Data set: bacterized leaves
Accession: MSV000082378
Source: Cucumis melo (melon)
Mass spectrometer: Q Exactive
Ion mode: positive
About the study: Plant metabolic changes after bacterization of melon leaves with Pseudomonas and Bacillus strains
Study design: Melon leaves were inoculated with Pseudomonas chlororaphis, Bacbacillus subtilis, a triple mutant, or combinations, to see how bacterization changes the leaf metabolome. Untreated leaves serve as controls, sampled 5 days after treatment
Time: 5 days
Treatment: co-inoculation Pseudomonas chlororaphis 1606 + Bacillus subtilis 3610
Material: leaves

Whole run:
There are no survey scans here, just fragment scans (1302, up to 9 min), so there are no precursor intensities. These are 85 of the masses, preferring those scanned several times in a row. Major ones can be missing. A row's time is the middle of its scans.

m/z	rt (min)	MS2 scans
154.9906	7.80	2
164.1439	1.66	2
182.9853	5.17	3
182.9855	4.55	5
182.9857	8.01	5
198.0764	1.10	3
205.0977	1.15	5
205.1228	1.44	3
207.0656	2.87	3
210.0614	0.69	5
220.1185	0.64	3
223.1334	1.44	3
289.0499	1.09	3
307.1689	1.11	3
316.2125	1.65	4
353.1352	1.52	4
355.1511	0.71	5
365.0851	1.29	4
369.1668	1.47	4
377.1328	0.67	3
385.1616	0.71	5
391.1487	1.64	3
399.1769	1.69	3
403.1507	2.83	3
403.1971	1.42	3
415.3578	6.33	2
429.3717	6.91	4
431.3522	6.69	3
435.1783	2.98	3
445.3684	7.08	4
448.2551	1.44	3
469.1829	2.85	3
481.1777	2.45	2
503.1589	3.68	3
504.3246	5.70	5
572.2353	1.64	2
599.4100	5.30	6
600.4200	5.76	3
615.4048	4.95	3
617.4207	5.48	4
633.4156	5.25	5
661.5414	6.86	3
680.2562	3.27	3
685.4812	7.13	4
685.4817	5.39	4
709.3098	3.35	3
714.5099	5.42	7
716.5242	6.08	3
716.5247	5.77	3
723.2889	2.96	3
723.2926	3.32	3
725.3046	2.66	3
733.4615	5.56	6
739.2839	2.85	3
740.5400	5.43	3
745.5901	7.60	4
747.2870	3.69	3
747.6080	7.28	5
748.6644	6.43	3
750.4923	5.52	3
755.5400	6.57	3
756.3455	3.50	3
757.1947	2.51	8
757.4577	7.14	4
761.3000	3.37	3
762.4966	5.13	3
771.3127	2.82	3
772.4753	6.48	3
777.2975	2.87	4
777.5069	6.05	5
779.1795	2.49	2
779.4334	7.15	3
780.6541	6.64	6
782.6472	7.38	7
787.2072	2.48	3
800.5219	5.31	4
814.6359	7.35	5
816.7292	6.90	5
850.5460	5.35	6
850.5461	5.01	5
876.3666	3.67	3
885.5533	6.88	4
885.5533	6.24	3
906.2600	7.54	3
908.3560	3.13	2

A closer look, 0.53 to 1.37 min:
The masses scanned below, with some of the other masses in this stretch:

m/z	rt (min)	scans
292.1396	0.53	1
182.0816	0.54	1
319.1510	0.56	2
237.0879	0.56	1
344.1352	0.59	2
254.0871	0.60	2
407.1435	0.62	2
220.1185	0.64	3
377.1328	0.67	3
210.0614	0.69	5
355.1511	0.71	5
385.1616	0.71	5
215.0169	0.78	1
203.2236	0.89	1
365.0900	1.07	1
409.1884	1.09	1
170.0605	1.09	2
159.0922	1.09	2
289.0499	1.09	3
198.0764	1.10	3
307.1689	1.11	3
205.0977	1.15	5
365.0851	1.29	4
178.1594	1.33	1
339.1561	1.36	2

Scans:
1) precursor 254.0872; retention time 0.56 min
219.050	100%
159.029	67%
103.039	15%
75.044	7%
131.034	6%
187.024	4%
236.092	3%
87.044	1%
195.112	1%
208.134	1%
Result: Likely formula C8H12O8 ([M+NH4]+, ion C8H16NO8+).
Peaks: m/z 75.044 C3H7O2+ (loss of C5H9NO6) | m/z 103.039 C4H7O3+ (loss of C4H9NO5) | m/z 131.034 C5H7O4+ (loss of C3H9NO4) | m/z 159.029 C6H7O5+ | m/z 187.024 C7H7O6+ | m/z 219.050 C8H11O7+ (loss of H2O + NH3)
Ranked candidates for C8H12O8 [M+NH4]+: COC(=O)C(O)C(O)(C(=O)OC)C(=O)OC (in silico) 13% | COC(=O)C(O)C(O)(CC(=O)O)C(=O)OC 9% | none of these 78%

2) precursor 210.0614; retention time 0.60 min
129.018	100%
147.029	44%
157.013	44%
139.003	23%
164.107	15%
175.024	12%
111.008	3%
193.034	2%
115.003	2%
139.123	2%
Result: [M+NH4]+, C6H8O7, O=C(O)CC(O)(CC(=O)O)C(=O)O, Citric acid [level 2] Isomers are not excluded. Belongs to Carboxylic acids and derivatives.
Peaks: m/z 111.008 C5H3O3+ | m/z 115.003 C4H3O4+ | m/z 129.018 C5H5O4+ | m/z 147.029 C5H7O5+ (loss of CH5NO2) | m/z 157.013 C6H5O5+ (loss of 2 H2O + NH3) | m/z 175.024 C6H7O6+ (loss of H2O + NH3) | m/z 193.034 C6H9O7+ (loss of NH3)

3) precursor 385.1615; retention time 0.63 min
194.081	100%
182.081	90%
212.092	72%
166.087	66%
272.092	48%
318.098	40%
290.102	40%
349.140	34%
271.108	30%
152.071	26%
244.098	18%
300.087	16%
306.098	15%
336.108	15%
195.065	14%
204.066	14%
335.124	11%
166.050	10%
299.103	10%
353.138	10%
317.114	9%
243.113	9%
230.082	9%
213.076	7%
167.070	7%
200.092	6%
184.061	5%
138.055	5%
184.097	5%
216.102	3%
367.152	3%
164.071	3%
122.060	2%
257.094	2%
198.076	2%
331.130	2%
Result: Ion formula C17H25N2O8+; adduct and structure open. Another ion of the same compound would help confirm this.
Peaks: m/z 138.055 C7H8NO2+ | m/z 152.071 C8H10NO2+ | m/z 166.050 C8H8NO3+ | m/z 166.087 C9H12NO2+ | m/z 167.070 C9H11O3+ | m/z 182.081 C9H12NO3+ | m/z 184.061 C8H10NO4+ | m/z 184.097 C9H14NO3+ | m/z 194.081 C10H12NO3+ (loss of C7H13NO5) | m/z 195.065 C10H11O4+ (loss of C7H14N2O4) | m/z 200.092 C9H14NO4+ (loss of C8H11NO4) | m/z 204.066 C11H10NO3+ (loss of C6H15NO5) | m/z 212.092 C10H14NO4+ (loss of C7H11NO4) | m/z 213.076 C10H13O5+ (loss of C7H12N2O3) | m/z 243.113 C14H15N2O2+ | m/z 244.098 C14H14NO3+ | m/z 271.108 C15H15N2O3+ | m/z 272.092 C15H14NO4+ | m/z 290.102 C15H16NO5+ | m/z 299.103 C16H15N2O4+ | m/z 300.087 C16H14NO5+ | m/z 306.098 C15H16NO6+ | m/z 317.114 C16H17N2O5+ | m/z 318.098 C16H16NO6+ | m/z 335.124 C16H19N2O6+ | m/z 336.108 C16H18NO7+ | m/z 349.140 C17H21N2O6+ (loss of 2 H2O)

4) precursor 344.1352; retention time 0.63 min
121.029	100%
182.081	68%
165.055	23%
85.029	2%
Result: Likely formula C15H21NO8 ([M+H]+, ion C15H22NO8+).
Peaks: m/z 121.029 C7H5O2+ | m/z 165.055 C9H9O3+ (loss of C6H13NO5) | m/z 182.081 C9H12NO3+ (loss of C6H10O5)
Ranked candidates for C15H21NO8 [M+H]+: O=C(NCCO)c1ccccc1OC1OC(CO)C(O)C(O)C1O (in silico) 11% | none of these 89%

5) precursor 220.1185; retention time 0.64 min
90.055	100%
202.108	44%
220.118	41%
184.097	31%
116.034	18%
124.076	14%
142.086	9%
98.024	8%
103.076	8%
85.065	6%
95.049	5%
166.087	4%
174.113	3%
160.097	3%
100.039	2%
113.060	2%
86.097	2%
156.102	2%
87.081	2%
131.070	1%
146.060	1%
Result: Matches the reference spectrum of pantothenic acid. Formula C9H17NO5, ion [M+H]+, structure CC(C)(CO)C(O)C(=O)NCCC(=O)O. Stereochemistry is not determined. Class: Organooxygen compounds.
Peaks: m/z 85.065 C5H9O+ (loss of C4H9NO4) | m/z 86.097 C5H12N+ (loss of C4H6O5) | m/z 87.081 C5H11O+ (loss of C4H7NO4) | m/z 90.055 C3H8NO2+ (loss of C6H10O3) | m/z 95.049 C6H7O+ | m/z 98.024 C4H4NO2+ | m/z 100.039 C4H6NO2+ (loss of C5H12O3) | m/z 103.076 C5H11O2+ (loss of C4H7NO3) | m/z 113.060 C6H9O2+ (loss of C3H9NO3) | m/z 116.034 C4H6NO3+ (loss of C5H12O2) | m/z 124.076 C7H10NO+ | m/z 131.070 C6H11O3+ (loss of C3H7NO2) | m/z 142.086 C7H12NO2+ (loss of C2H6O3) | m/z 156.102 C8H14NO2+ (loss of CH2O2 + H2O) | m/z 160.097 C7H14NO3+ (loss of C2H4O2) | m/z 166.087 C9H12NO2+ (loss of 3 H2O) | m/z 174.113 C8H16NO3+ (loss of CH2O2) | m/z 184.097 C9H14NO3+ (loss of 2 H2O) | m/z 202.108 C9H16NO4+ (loss of H2O) | m/z 220.118 C9H18NO5+ precursor

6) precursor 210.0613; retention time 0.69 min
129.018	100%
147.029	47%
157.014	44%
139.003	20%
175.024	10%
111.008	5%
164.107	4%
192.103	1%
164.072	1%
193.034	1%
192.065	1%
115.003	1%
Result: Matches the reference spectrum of Citric acid. Formula C6H8O7, ion [M+NH4]+, structure C(C(=O)O)C(O)(CC(=O)O)C(=O)O. Stereochemistry is not determined.
Peaks: m/z 111.008 C5H3O3+ | m/z 115.003 C4H3O4+ | m/z 129.018 C5H5O4+ | m/z 147.029 C5H7O5+ (loss of CH5NO2) | m/z 157.014 C6H5O5+ (loss of 2 H2O + NH3) | m/z 175.024 C6H7O6+ (loss of H2O + NH3) | m/z 193.034 C6H9O7+ (loss of NH3)

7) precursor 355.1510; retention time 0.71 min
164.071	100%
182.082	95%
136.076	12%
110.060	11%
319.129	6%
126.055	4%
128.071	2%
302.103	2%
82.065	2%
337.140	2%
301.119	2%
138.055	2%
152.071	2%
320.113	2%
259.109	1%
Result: Best ion formula, uncertain: C16H23N2O7+. Another ion of the same compound would help confirm this.
Peaks: m/z 110.060 C6H8NO+ | m/z 126.055 C6H8NO2+ | m/z 136.076 C8H10NO+ | m/z 164.071 C9H10NO2+ (loss of C7H13NO5) | m/z 182.082 C9H12NO3+ (loss of C7H11NO4) | m/z 319.129 C16H19N2O5+ (loss of 2 H2O)

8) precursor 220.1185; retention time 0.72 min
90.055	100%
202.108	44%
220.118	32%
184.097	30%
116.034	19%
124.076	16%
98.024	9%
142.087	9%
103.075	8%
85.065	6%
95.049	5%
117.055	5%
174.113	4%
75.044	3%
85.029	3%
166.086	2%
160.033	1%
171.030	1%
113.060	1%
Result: Putatively pantothenic acid (C9H17NO5, [M+H]+): C(O)(C(=O)NCCC(=O)O)C(C)(C)CO Regioisomers cannot be ruled out by MS2. Compound class: Organic oxygen compounds / Organooxygen compounds.
Peaks: m/z 85.065 C5H9O+ (loss of C4H9NO4) | m/z 90.055 C3H8NO2+ (loss of C6H10O3) | m/z 95.049 C6H7O+ | m/z 98.024 C4H4NO2+ | m/z 103.075 C5H11O2+ (loss of C4H7NO3) | m/z 116.034 C4H6NO3+ (loss of C5H12O2) | m/z 124.076 C7H10NO+ | m/z 142.087 C7H12NO2+ (loss of C2H6O3) | m/z 166.086 C9H12NO2+ (loss of 3 H2O) | m/z 174.113 C8H16NO3+ (loss of CH2O2) | m/z 184.097 C9H14NO3+ (loss of 2 H2O) | m/z 202.108 C9H16NO4+ (loss of H2O) | m/z 220.118 C9H18NO5+ precursor

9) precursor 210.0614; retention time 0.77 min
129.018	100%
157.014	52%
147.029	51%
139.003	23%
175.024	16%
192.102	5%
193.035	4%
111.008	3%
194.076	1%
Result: Citric acid, C6H8O7, [M+NH4]+, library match (level 2). SMILES O=C(O)CC(O)(CC(=O)O)C(=O)O.
Peaks: m/z 111.008 C5H3O3+ | m/z 129.018 C5H5O4+ | m/z 147.029 C5H7O5+ (loss of CH5NO2) | m/z 157.014 C6H5O5+ (loss of 2 H2O + NH3) | m/z 175.024 C6H7O6+ (loss of H2O + NH3) | m/z 193.035 C6H9O7+ (loss of NH3)

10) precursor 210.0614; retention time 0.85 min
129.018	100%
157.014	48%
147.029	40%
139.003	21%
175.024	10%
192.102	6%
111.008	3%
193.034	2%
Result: Neutral formula C6H8O7 ([M+NH4]+); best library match Citric acid, SMILES O=C(O)CC(O)(CC(=O)O)C(=O)O.
Peaks: m/z 111.008 C5H3O3+ | m/z 129.018 C5H5O4+ | m/z 147.029 C5H7O5+ (loss of CH5NO2) | m/z 157.014 C6H5O5+ (loss of 2 H2O + NH3) | m/z 175.024 C6H7O6+ (loss of H2O + NH3) | m/z 193.034 C6H9O7+ (loss of NH3)

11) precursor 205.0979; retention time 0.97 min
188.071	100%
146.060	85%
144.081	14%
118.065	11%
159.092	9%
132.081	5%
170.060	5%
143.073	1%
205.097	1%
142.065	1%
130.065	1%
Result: [M+H]+ of Tryptophan (C11H12N2O2); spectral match. c1ccc2[nH]cc(CC(N)C(=O)O)c2c1 Could also be O=C(O)CNCc1c[nH]c2ccccc12.
Peaks: m/z 118.065 C8H8N+ (loss of C3H5NO2) | m/z 130.065 C9H8N+ (loss of C2H5NO2) | m/z 132.081 C9H10N+ (loss of C2H3NO2) | m/z 142.065 C10H8N+ (loss of CH5NO2) | m/z 144.081 C10H10N+ (loss of CH3NO2) | m/z 146.060 C9H8NO+ (loss of C2H5NO) | m/z 159.092 C10H11N2+ (loss of CH2O2) | m/z 170.060 C11H8NO+ (loss of H2O + NH3) | m/z 188.071 C11H10NO2+ (loss of NH3) | m/z 205.097 C11H13N2O2+ precursor

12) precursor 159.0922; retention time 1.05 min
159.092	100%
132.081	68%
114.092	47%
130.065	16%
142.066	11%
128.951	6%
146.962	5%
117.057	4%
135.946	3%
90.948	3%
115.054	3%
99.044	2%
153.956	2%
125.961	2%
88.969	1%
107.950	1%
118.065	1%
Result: Ion formula C10H11N2+; adduct and structure open.
Peaks: m/z 130.065 C9H8N+ (loss of CH3N) | m/z 132.081 C9H10N+ (loss of HCN) | m/z 142.066 C10H8N+ (loss of NH3) | m/z 159.092 C10H11N2+ precursor

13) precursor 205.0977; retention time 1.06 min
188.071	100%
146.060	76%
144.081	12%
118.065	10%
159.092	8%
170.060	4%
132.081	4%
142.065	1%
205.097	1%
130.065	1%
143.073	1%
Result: [M+H]+, C11H12N2O2, NC(Cc1c[nH]c2ccccc12)C(=O)O, Tryptophan [level 2] The isomer O=C(O)CNCc1c[nH]c2ccccc12 fits about as well.
Peaks: m/z 118.065 C8H8N+ (loss of C3H5NO2) | m/z 130.065 C9H8N+ (loss of C2H5NO2) | m/z 132.081 C9H10N+ (loss of C2H3NO2) | m/z 142.065 C10H8N+ (loss of CH5NO2) | m/z 144.081 C10H10N+ (loss of CH3NO2) | m/z 146.060 C9H8NO+ (loss of C2H5NO) | m/z 159.092 C10H11N2+ (loss of CH2O2) | m/z 170.060 C11H8NO+ (loss of H2O + NH3) | m/z 188.071 C11H10NO2+ (loss of NH3) | m/z 205.097 C11H13N2O2+ precursor

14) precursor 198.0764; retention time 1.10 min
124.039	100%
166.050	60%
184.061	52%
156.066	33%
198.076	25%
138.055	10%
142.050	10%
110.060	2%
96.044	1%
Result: Ion formula C9H12NO4+; adduct and structure open.
Peaks: m/z 124.039 C6H6NO2+ (loss of C3H6O2) | m/z 138.055 C7H8NO2+ (loss of C2H4O2) | m/z 142.050 C6H8NO3+ (loss of C3H4O) | m/z 156.066 C7H10NO3+ (loss of C2H2O) | m/z 166.050 C8H8NO3+ (loss of CH4O) | m/z 184.061 C8H10NO4+ (loss of CH2) | m/z 198.076 C9H12NO4+ precursor

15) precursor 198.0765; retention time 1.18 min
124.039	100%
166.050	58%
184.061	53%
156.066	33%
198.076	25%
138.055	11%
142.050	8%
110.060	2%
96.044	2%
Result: Ion formula C9H12NO4+; adduct and structure open.
Peaks: m/z 124.039 C6H6NO2+ (loss of C3H6O2) | m/z 138.055 C7H8NO2+ (loss of C2H4O2) | m/z 142.050 C6H8NO3+ (loss of C3H4O) | m/z 156.066 C7H10NO3+ (loss of C2H2O) | m/z 166.050 C8H8NO3+ (loss of CH4O) | m/z 184.061 C8H10NO4+ (loss of CH2) | m/z 198.076 C9H12NO4+ precursor

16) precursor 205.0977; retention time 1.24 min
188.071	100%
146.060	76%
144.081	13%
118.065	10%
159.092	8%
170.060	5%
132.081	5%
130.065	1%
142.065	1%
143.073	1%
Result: Level 2: Tryptophan | C11H12N2O2 | [M+H]+ | NC(Cc1c[nH]c2ccccc12)C(=O)O The isomer O=C(O)CNCc1c[nH]c2ccccc12 fits about as well. Class: Organoheterocyclic compounds > Indoles and derivatives.
Peaks: m/z 118.065 C8H8N+ (loss of C3H5NO2) | m/z 130.065 C9H8N+ (loss of C2H5NO2) | m/z 132.081 C9H10N+ (loss of C2H3NO2) | m/z 142.065 C10H8N+ (loss of CH5NO2) | m/z 144.081 C10H10N+ (loss of CH3NO2) | m/z 146.060 C9H8NO+ (loss of C2H5NO) | m/z 159.092 C10H11N2+ (loss of CH2O2) | m/z 170.060 C11H8NO+ (loss of H2O + NH3) | m/z 188.071 C11H10NO2+ (loss of NH3)

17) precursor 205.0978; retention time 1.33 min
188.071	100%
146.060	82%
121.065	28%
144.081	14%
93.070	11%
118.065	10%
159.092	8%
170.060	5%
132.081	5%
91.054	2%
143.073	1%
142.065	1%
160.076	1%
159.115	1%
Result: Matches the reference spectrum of Tryptophan. Formula C11H12N2O2, ion [M+H]+, structure NC(Cc1c[nH]c2ccccc12)C(=O)O. The isomer O=C(O)CNCc1c[nH]c2ccccc12 fits about as well. (Indoles and derivatives).
Peaks: m/z 118.065 C8H8N+ (loss of C3H5NO2) | m/z 132.081 C9H10N+ (loss of C2H3NO2) | m/z 142.065 C10H8N+ (loss of CH5NO2) | m/z 144.081 C10H10N+ (loss of CH3NO2) | m/z 146.060 C9H8NO+ (loss of C2H5NO) | m/z 159.092 C10H11N2+ (loss of CH2O2) | m/z 160.076 C10H10NO+ (loss of CH3NO) | m/z 170.060 C11H8NO+ (loss of H2O + NH3) | m/z 188.071 C11H10NO2+ (loss of NH3)

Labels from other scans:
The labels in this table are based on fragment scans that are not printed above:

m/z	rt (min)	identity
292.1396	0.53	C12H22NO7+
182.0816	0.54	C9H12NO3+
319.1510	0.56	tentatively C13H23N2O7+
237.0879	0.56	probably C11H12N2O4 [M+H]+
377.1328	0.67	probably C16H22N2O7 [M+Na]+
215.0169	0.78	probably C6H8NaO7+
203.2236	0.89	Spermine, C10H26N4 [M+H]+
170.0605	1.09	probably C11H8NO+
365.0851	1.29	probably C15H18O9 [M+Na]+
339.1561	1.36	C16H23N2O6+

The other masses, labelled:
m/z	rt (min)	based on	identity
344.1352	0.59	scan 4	probably C15H21NO8 [M+H]+
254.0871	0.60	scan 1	probably C8H12O8 [M+NH4]+
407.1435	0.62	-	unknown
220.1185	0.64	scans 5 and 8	putatively pantothenic acid, C9H17NO5 [M+H]+
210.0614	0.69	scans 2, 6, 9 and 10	putatively Citric acid, C6H8O7 [M+NH4]+
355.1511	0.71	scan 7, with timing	probably [M+H]+ of the molecule that gives 377.1328 (C16H22N2O7)
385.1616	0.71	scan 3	probably C17H25N2O8+
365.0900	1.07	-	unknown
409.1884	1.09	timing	probably [2M+H]+ of the molecule that gives 205.0977 (putatively Tryptophan or an isomer)
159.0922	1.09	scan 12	C10H11N2+
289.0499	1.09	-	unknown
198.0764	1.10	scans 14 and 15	C9H12NO4+
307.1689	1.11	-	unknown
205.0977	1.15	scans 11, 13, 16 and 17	putatively Tryptophan or an isomer, C11H12N2O2 [M+H]+
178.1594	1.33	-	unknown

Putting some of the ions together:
- At 0.67 min, 2 masses probably come from one molecule, C16H22N2O7: 377.1328 [M+Na]+ and 355.1511 [M+H]+.
- At 1.15 min, 2 masses probably come from one molecule, putatively Tryptophan or an isomer (C11H12N2O2): 205.0977 [M+H]+ and 409.1884 [2M+H]+.